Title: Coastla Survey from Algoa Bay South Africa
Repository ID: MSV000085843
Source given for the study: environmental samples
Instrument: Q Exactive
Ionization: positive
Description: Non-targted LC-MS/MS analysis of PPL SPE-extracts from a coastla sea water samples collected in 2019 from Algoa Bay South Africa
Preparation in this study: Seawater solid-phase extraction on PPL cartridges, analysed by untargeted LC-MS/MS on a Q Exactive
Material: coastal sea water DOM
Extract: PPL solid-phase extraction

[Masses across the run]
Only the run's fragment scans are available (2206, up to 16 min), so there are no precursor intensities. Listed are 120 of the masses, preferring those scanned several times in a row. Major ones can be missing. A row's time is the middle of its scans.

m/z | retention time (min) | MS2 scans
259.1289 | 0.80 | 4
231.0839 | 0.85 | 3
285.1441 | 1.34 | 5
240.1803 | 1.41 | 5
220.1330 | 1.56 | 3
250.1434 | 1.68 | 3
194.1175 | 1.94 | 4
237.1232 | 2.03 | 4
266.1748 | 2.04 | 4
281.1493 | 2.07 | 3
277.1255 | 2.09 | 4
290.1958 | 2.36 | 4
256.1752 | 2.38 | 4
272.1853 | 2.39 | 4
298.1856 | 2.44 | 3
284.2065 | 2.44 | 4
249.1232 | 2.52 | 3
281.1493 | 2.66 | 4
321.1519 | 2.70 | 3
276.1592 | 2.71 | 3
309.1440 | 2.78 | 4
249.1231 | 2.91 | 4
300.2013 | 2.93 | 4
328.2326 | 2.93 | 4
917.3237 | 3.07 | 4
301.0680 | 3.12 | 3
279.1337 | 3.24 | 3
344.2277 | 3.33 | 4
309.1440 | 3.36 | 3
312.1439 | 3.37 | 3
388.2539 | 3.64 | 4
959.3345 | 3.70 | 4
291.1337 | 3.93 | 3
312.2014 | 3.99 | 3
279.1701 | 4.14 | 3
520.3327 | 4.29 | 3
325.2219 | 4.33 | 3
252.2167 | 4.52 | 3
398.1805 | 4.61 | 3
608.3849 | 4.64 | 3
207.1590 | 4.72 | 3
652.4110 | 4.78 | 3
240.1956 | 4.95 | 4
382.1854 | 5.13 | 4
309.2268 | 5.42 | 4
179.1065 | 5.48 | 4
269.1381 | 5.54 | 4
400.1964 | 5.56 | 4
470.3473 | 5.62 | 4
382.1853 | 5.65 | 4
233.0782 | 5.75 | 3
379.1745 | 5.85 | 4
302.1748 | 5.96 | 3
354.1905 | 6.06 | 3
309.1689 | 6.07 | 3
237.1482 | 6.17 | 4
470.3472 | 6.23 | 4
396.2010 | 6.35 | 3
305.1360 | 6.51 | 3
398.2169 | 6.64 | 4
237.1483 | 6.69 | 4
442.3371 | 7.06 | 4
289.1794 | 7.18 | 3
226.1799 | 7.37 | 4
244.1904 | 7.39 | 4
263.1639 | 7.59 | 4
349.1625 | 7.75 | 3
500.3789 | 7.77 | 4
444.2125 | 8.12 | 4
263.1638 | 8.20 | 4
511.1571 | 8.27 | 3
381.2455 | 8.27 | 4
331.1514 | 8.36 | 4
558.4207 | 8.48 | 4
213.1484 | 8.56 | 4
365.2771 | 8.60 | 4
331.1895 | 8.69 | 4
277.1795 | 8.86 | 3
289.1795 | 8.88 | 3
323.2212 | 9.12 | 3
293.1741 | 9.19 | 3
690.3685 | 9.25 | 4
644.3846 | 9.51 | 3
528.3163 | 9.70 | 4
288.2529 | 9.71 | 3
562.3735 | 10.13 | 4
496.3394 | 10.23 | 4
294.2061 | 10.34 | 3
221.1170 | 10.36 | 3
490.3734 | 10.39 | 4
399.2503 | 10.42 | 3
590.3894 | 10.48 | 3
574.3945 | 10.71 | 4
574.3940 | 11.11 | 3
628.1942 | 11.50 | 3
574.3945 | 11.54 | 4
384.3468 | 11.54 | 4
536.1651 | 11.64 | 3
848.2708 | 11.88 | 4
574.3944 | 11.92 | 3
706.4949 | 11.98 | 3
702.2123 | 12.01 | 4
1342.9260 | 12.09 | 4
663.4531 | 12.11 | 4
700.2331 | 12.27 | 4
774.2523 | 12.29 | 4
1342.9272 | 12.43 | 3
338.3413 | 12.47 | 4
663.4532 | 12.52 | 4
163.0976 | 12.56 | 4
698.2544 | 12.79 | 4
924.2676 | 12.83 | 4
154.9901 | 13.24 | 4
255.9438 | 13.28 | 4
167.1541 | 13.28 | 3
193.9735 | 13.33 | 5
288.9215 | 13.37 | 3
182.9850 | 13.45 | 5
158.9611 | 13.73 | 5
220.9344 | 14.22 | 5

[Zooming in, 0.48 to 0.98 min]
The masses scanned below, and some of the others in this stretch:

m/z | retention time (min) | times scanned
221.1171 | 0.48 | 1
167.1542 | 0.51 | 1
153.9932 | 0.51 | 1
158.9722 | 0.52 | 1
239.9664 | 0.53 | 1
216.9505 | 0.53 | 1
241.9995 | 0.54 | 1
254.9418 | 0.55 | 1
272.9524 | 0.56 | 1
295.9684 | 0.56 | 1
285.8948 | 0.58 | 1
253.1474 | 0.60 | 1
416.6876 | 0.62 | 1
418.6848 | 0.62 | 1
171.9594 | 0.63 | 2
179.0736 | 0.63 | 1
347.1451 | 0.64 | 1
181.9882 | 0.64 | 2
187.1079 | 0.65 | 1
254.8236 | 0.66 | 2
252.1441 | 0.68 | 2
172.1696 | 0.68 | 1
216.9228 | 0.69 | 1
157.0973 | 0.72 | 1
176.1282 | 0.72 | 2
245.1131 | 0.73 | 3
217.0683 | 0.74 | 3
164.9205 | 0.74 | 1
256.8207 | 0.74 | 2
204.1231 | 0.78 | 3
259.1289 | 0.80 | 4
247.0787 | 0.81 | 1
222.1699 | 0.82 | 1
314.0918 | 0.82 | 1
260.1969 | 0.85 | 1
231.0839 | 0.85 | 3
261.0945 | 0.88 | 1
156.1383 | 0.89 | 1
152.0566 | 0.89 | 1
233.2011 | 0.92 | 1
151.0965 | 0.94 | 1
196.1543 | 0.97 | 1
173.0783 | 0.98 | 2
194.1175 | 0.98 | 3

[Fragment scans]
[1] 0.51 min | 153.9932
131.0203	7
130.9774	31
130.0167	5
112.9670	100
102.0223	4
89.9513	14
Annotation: Reads as inorganic or metal-containing ion. This scan alone may not settle the call. (p = 0.78)

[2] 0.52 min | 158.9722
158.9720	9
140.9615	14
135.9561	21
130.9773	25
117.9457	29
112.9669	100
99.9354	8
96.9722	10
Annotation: Reads as inorganic or metal-containing ion. (p = 0.80)

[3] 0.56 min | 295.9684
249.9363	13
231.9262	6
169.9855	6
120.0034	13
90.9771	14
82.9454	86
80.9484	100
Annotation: Reads as inorganic or metal-containing ion. This scan alone may not settle the call. (p = 0.78)

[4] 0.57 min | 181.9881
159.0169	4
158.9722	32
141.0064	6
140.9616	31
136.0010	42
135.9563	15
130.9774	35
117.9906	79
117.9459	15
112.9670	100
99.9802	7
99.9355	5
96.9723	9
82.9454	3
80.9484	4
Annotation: Reads as inorganic or metal-containing ion. (p = 0.80)

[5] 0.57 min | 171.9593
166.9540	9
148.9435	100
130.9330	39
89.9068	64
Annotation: Reads as inorganic or metal-containing ion. (p = 0.80)

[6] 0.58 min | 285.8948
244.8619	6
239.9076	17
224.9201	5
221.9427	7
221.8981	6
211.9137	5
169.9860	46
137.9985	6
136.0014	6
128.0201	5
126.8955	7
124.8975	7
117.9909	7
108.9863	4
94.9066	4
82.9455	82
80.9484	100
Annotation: Reads as inorganic or metal-containing ion. (p = 0.80)

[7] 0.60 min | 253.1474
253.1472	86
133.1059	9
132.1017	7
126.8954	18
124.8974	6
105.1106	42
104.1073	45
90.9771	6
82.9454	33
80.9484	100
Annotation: Ion formula probably C10H22NO6+. The selected precursor is its M+1 isotope peak.

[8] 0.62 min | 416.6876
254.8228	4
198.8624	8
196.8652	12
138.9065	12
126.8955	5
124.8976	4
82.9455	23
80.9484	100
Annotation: Reads as inorganic or metal-containing ion. (p = 0.80)

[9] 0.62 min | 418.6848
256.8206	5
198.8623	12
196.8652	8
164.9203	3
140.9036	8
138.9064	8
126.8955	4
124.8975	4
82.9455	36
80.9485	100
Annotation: Reads as inorganic or metal-containing ion. (p = 0.80)

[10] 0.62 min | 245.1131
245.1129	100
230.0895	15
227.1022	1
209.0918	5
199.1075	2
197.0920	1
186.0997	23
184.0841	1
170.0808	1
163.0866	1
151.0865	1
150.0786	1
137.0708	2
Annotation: [M+H]+ of C10H16N2O5, probably Palythine, COC1=C(NCC(=O)O)CC(O)(CO)CC1=N. (p = 0.79).
Peak formulas, by exact mass:
  m/z 137.0708 C7H9N2O+
  m/z 151.0865 C8H11N2O+ (C2H6O4 lost)
  m/z 197.0920 C9H13N2O3+ (CH4O2 lost)
  m/z 199.1075 C9H15N2O3+ (CH2O2 lost)
  m/z 209.0918 C10H13N2O3+ (2 H2O lost)
  m/z 227.1022 C10H15N2O4+ (H2O lost)
  m/z 230.0895 C9H14N2O5+•
  m/z 245.1129 precursor
Candidates for C10H16N2O5 [M+H]+, with the chance of each:
  Palythine, COC1=C(NCC(=O)O)CC(O)(CO)CC1=N: 0.79
  none of these: 0.21

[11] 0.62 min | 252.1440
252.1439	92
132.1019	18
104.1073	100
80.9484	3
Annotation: Ion formula probably C10H22NO6+. (p = 0.80).
Peak formulas, by exact mass:
  m/z 104.1073 C5H14NO+
  m/z 132.1019 C6H14NO2+
  m/z 252.1439 precursor

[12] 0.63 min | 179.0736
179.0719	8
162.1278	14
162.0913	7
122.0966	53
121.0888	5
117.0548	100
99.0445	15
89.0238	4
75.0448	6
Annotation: Ion formula probably C7H15O3S+. This ion alone may not settle the call. (p = 0.81).
Peak formulas, by exact mass:
  m/z 75.0448 C3H7O2+
  m/z 89.0238 C3H5O3+ (C4H10S lost)
  m/z 99.0445 C5H7O2+
  m/z 117.0548 C5H9O3+ (C2H6S lost)

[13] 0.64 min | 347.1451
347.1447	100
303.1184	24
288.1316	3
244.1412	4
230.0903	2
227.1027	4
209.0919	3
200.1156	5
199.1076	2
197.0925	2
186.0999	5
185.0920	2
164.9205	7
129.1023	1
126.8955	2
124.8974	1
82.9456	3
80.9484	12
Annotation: [M+H]+ of C14H22N2O8; best candidate, uncertain: Porphyra-334, COC1=C(NC(C(=O)O)C(C)O)CC(O)(CO)CC1=NCC(=O)O.

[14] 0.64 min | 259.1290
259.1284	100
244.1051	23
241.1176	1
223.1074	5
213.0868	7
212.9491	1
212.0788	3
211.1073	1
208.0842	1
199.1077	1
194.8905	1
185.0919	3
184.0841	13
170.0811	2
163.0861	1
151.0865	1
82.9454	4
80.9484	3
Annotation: Ion C11H19N2O5+, likely [M+H]+ of C11H18N2O5; structure open. (p = 0.99).
Peak formulas, by exact mass:
  m/z 151.0865 C8H11N2O+
  m/z 163.0861 C9H11N2O+
  m/z 170.0811 C8H12NO3+ (C3H7NO2 lost)
  m/z 184.0841 C8H12N2O3+•
  m/z 185.0919 C8H13N2O3+ (C3H6O2 lost)
  m/z 199.1077 C9H15N2O3+ (C2H4O2 lost)
  m/z 211.1073 C10H15N2O3+ (CH4O2 lost)
  m/z 212.0788 C9H12N2O4+•
  m/z 213.0868 C9H13N2O4+ (C2H6O lost)
  m/z 223.1074 C11H15N2O3+ (2 H2O lost)
  m/z 244.1051 C10H16N2O5+•
  m/z 259.1284 precursor
Candidates for C11H18N2O5 [M+H]+, with the chance of each:
  aplysiapalythine C, CN=C1CC(O)(CO)CC(NCC(=O)O)=C1OC: 0.29
  COC1=C(NC=C(O)CO)CC(O)(CO)CC1=N (in silico): 0.06
  none of these: 0.65

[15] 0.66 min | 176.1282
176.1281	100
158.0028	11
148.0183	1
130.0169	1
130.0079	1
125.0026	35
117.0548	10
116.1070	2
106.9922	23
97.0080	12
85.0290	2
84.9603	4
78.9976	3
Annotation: The ion is C8H18NO3+. This scan alone may not settle the call.

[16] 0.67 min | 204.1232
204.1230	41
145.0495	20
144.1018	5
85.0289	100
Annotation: The ion is C9H18NO4+. (p = 1.00). Likely class: Carboxylic acids and derivatives.
Peak formulas, by exact mass:
  m/z 85.0289 C4H5O2+
  m/z 144.1018 C7H14NO2+ (C2H4O2 lost)
  m/z 145.0495 C6H9O4+ (C3H9N lost)
  m/z 204.1230 precursor

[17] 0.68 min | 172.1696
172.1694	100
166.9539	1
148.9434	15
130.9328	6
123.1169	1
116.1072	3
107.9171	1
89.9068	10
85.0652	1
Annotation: Ion formula probably C10H22NO+. This scan alone may not settle the call.

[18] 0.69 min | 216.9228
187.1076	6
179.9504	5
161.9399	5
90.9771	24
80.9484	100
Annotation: Likely salt cluster ion: C2O2ClF3Na3+. (p = 0.97)

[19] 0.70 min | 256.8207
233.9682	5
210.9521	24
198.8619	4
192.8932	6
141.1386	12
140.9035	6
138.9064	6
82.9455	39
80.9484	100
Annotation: Reads as inorganic or metal-containing ion. (p = 0.80)

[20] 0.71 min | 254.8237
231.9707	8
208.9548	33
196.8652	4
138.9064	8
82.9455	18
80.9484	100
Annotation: Reads as inorganic or metal-containing ion. (p = 0.80)

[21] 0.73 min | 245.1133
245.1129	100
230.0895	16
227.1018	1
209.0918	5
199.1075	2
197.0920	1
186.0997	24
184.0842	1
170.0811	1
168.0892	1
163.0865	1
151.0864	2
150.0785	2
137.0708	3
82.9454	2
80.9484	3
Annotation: [M+H]+ of C10H16N2O5, probably Palythine, COC1=C(NCC(=O)O)CC(O)(CO)CC1=N. (p = 0.79). Likely class: Carboxylic acids and derivatives.
Peak formulas, by exact mass:
  m/z 137.0708 C7H9N2O+
  m/z 151.0864 C8H11N2O+ (C2H6O4 lost)
  m/z 197.0920 C9H13N2O3+ (CH4O2 lost)
  m/z 199.1075 C9H15N2O3+ (CH2O2 lost)
  m/z 209.0918 C10H13N2O3+ (2 H2O lost)
  m/z 230.0895 C9H14N2O5+•
  m/z 245.1129 precursor
Candidates for C10H16N2O5 [M+H]+, with the chance of each:
  Palythine, COC1=C(NCC(=O)O)CC(O)(CO)CC1=N: 0.79
  none of these: 0.21

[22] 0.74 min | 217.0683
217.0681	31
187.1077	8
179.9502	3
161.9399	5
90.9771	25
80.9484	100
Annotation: Reads as inorganic or metal-containing ion. (p = 0.80)

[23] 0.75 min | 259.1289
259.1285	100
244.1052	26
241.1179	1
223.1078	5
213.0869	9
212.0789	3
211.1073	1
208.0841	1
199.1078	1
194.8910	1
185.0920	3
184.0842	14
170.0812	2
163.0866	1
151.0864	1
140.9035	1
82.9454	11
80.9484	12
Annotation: Ion C11H19N2O5+, likely [M+H]+ of C11H18N2O5; structure open. (p = 0.96).
Peak formulas, by exact mass:
  m/z 151.0864 C8H11N2O+
  m/z 170.0812 C8H12NO3+ (C3H7NO2 lost)
  m/z 184.0842 C8H12N2O3+•
  m/z 185.0920 C8H13N2O3+ (C3H6O2 lost)
  m/z 199.1078 C9H15N2O3+ (C2H4O2 lost)
  m/z 211.1073 C10H15N2O3+ (CH4O2 lost)
  m/z 212.0789 C9H12N2O4+•
  m/z 213.0869 C9H13N2O4+ (C2H6O lost)
  m/z 223.1078 C11H15N2O3+ (2 H2O lost)
  m/z 244.1052 C10H16N2O5+•
  m/z 259.1285 precursor
Candidates for C11H18N2O5 [M+H]+, with the chance of each:
  aplysiapalythine C, CN=C1CC(O)(CO)CC(NCC(=O)O)=C1OC: 0.29
  COC1=C(NC=C(O)CO)CC(O)(CO)CC1=N (in silico): 0.06
  none of these: 0.65

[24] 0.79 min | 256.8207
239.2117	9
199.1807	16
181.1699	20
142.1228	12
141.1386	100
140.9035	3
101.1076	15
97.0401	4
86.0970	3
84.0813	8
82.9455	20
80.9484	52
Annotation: Reads as inorganic or metal-containing ion. This scan alone may not settle the call. (p = 0.78)

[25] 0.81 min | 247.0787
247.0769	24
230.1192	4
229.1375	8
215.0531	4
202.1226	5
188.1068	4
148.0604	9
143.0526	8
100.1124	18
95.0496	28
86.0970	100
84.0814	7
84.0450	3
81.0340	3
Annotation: Fragments with one fitting formula: 95.0496 C6H7O+.

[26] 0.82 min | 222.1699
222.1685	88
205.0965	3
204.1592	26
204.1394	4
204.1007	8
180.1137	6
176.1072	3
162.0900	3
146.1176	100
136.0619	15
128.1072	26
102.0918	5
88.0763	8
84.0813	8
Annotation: Formula candidates: C10H24NO4+ 0.90. The first would be C10H23NO4 as [M+H]+. Assuming C10H24NO4+: assigned product ions: 204.1592 C10H22NO3+, 146.1176 C7H16NO2+, 128.1072 C7H14NO+, 102.0918 C5H12NO+, 88.0763 C4H10NO+, 84.0813 C5H10N+. Losses from the precursor: H2O to 204.1592.

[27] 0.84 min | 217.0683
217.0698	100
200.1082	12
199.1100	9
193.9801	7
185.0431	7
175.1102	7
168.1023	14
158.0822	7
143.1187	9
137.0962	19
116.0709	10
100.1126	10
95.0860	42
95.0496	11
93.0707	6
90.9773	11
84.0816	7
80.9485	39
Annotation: Reads as inorganic or metal-containing ion. This scan alone may not settle the call. (p = 0.78)

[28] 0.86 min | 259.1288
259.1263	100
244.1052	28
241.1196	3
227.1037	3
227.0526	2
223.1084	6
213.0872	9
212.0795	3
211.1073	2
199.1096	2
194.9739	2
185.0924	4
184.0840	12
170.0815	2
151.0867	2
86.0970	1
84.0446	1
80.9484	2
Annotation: Losses from the precursor: H2O to 241.1196, CH4O to 227.1037, 2 H2O to 223.1084, C2H6O to 213.0872. Fragments with one fitting formula: 170.0815 C8H12NO3+, 151.0867 C8H11N2O+, 84.0446 C4H6NO+.

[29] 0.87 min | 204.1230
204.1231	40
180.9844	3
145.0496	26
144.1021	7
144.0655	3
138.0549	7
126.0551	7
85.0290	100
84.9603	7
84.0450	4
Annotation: Tentatively Acetylcarnitine, CC(=O)OC(CC(=O)O)C[N+](C)(C)C or a related isomer (C9H18NO4, [M]+). (p = 0.57). Likely class: Fatty Acyls.
Peak formulas, by exact mass:
  m/z 85.0290 C4H5O2+
  m/z 126.0551 C6H8NO2+
  m/z 138.0549 C7H8NO2+
  m/z 144.1021 C7H14NO2+ (C2H4O2 lost)
  m/z 145.0496 C6H9O4+ (C3H9N lost)
  m/z 204.1231 precursor

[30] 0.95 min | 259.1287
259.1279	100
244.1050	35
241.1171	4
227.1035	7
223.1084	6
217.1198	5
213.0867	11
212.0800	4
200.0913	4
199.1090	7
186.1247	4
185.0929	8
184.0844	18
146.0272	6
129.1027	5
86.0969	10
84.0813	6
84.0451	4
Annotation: Losses from the precursor: CH4O to 227.1035, 2 H2O to 223.1084, C2H6O to 213.0867, C2H4O2 to 199.1090. Fragments with one fitting formula: 129.1027 C6H13N2O+, 86.0969 C5H12N+, 84.0813 C5H10N+.

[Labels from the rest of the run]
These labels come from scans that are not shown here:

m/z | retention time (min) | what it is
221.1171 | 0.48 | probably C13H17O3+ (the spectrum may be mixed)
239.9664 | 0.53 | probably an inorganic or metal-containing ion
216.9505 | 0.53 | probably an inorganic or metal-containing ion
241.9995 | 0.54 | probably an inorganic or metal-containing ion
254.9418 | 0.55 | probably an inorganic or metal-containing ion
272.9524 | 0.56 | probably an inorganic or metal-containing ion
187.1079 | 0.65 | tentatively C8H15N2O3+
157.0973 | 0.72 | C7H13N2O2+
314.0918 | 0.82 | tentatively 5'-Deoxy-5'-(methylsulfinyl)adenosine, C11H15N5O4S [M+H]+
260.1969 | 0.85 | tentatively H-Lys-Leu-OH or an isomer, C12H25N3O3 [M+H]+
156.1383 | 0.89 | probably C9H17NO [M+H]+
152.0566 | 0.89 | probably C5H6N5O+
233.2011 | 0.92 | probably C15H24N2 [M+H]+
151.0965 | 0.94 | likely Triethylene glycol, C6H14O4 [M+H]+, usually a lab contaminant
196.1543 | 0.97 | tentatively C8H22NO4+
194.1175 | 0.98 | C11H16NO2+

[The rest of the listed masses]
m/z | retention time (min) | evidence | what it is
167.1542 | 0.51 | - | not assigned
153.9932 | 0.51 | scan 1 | probably an inorganic or metal-containing ion
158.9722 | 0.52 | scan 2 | probably an inorganic or metal-containing ion
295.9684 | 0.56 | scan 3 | probably an inorganic or metal-containing ion
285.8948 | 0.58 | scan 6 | probably an inorganic or metal-containing ion
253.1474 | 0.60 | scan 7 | perhaps an isotope peak of C10H22NO6+
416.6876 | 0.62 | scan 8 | probably an inorganic or metal-containing ion
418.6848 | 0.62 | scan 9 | probably an inorganic or metal-containing ion
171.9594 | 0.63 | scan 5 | probably an inorganic or metal-containing ion
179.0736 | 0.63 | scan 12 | tentatively C7H15O3S+
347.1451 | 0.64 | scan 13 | tentatively Porphyra-334, C14H22N2O8 [M+H]+
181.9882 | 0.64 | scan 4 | probably an inorganic or metal-containing ion
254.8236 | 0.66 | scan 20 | probably an inorganic or metal-containing ion
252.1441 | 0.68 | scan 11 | tentatively C10H22NO6+
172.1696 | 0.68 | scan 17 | tentatively C10H22NO+
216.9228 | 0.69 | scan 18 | probably a salt cluster ion
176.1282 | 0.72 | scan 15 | probably C8H18NO3+
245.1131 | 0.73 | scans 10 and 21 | likely Palythine, C10H16N2O5 [M+H]+
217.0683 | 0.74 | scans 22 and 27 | probably an inorganic or metal-containing ion
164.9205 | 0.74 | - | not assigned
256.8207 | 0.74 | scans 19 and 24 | probably an inorganic or metal-containing ion
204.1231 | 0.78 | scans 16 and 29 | tentatively Acetylcarnitine or an isomer, C9H18NO4 [M]+
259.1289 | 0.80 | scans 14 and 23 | probably C11H18N2O5 [M+H]+
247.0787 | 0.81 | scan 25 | not assigned
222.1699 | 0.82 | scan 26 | not assigned
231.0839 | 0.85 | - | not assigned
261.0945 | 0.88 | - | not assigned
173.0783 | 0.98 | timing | probably [M+Na]+ of the molecule that gives 151.0965 (likely Triethylene glycol), usually a lab contaminant

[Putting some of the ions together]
- At 0.94 min, 2 masses probably come from one molecule, likely Triethylene glycol (C6H14O4), usually a lab contaminant: 151.0965 [M+H]+ and 173.0783 [M+Na]+.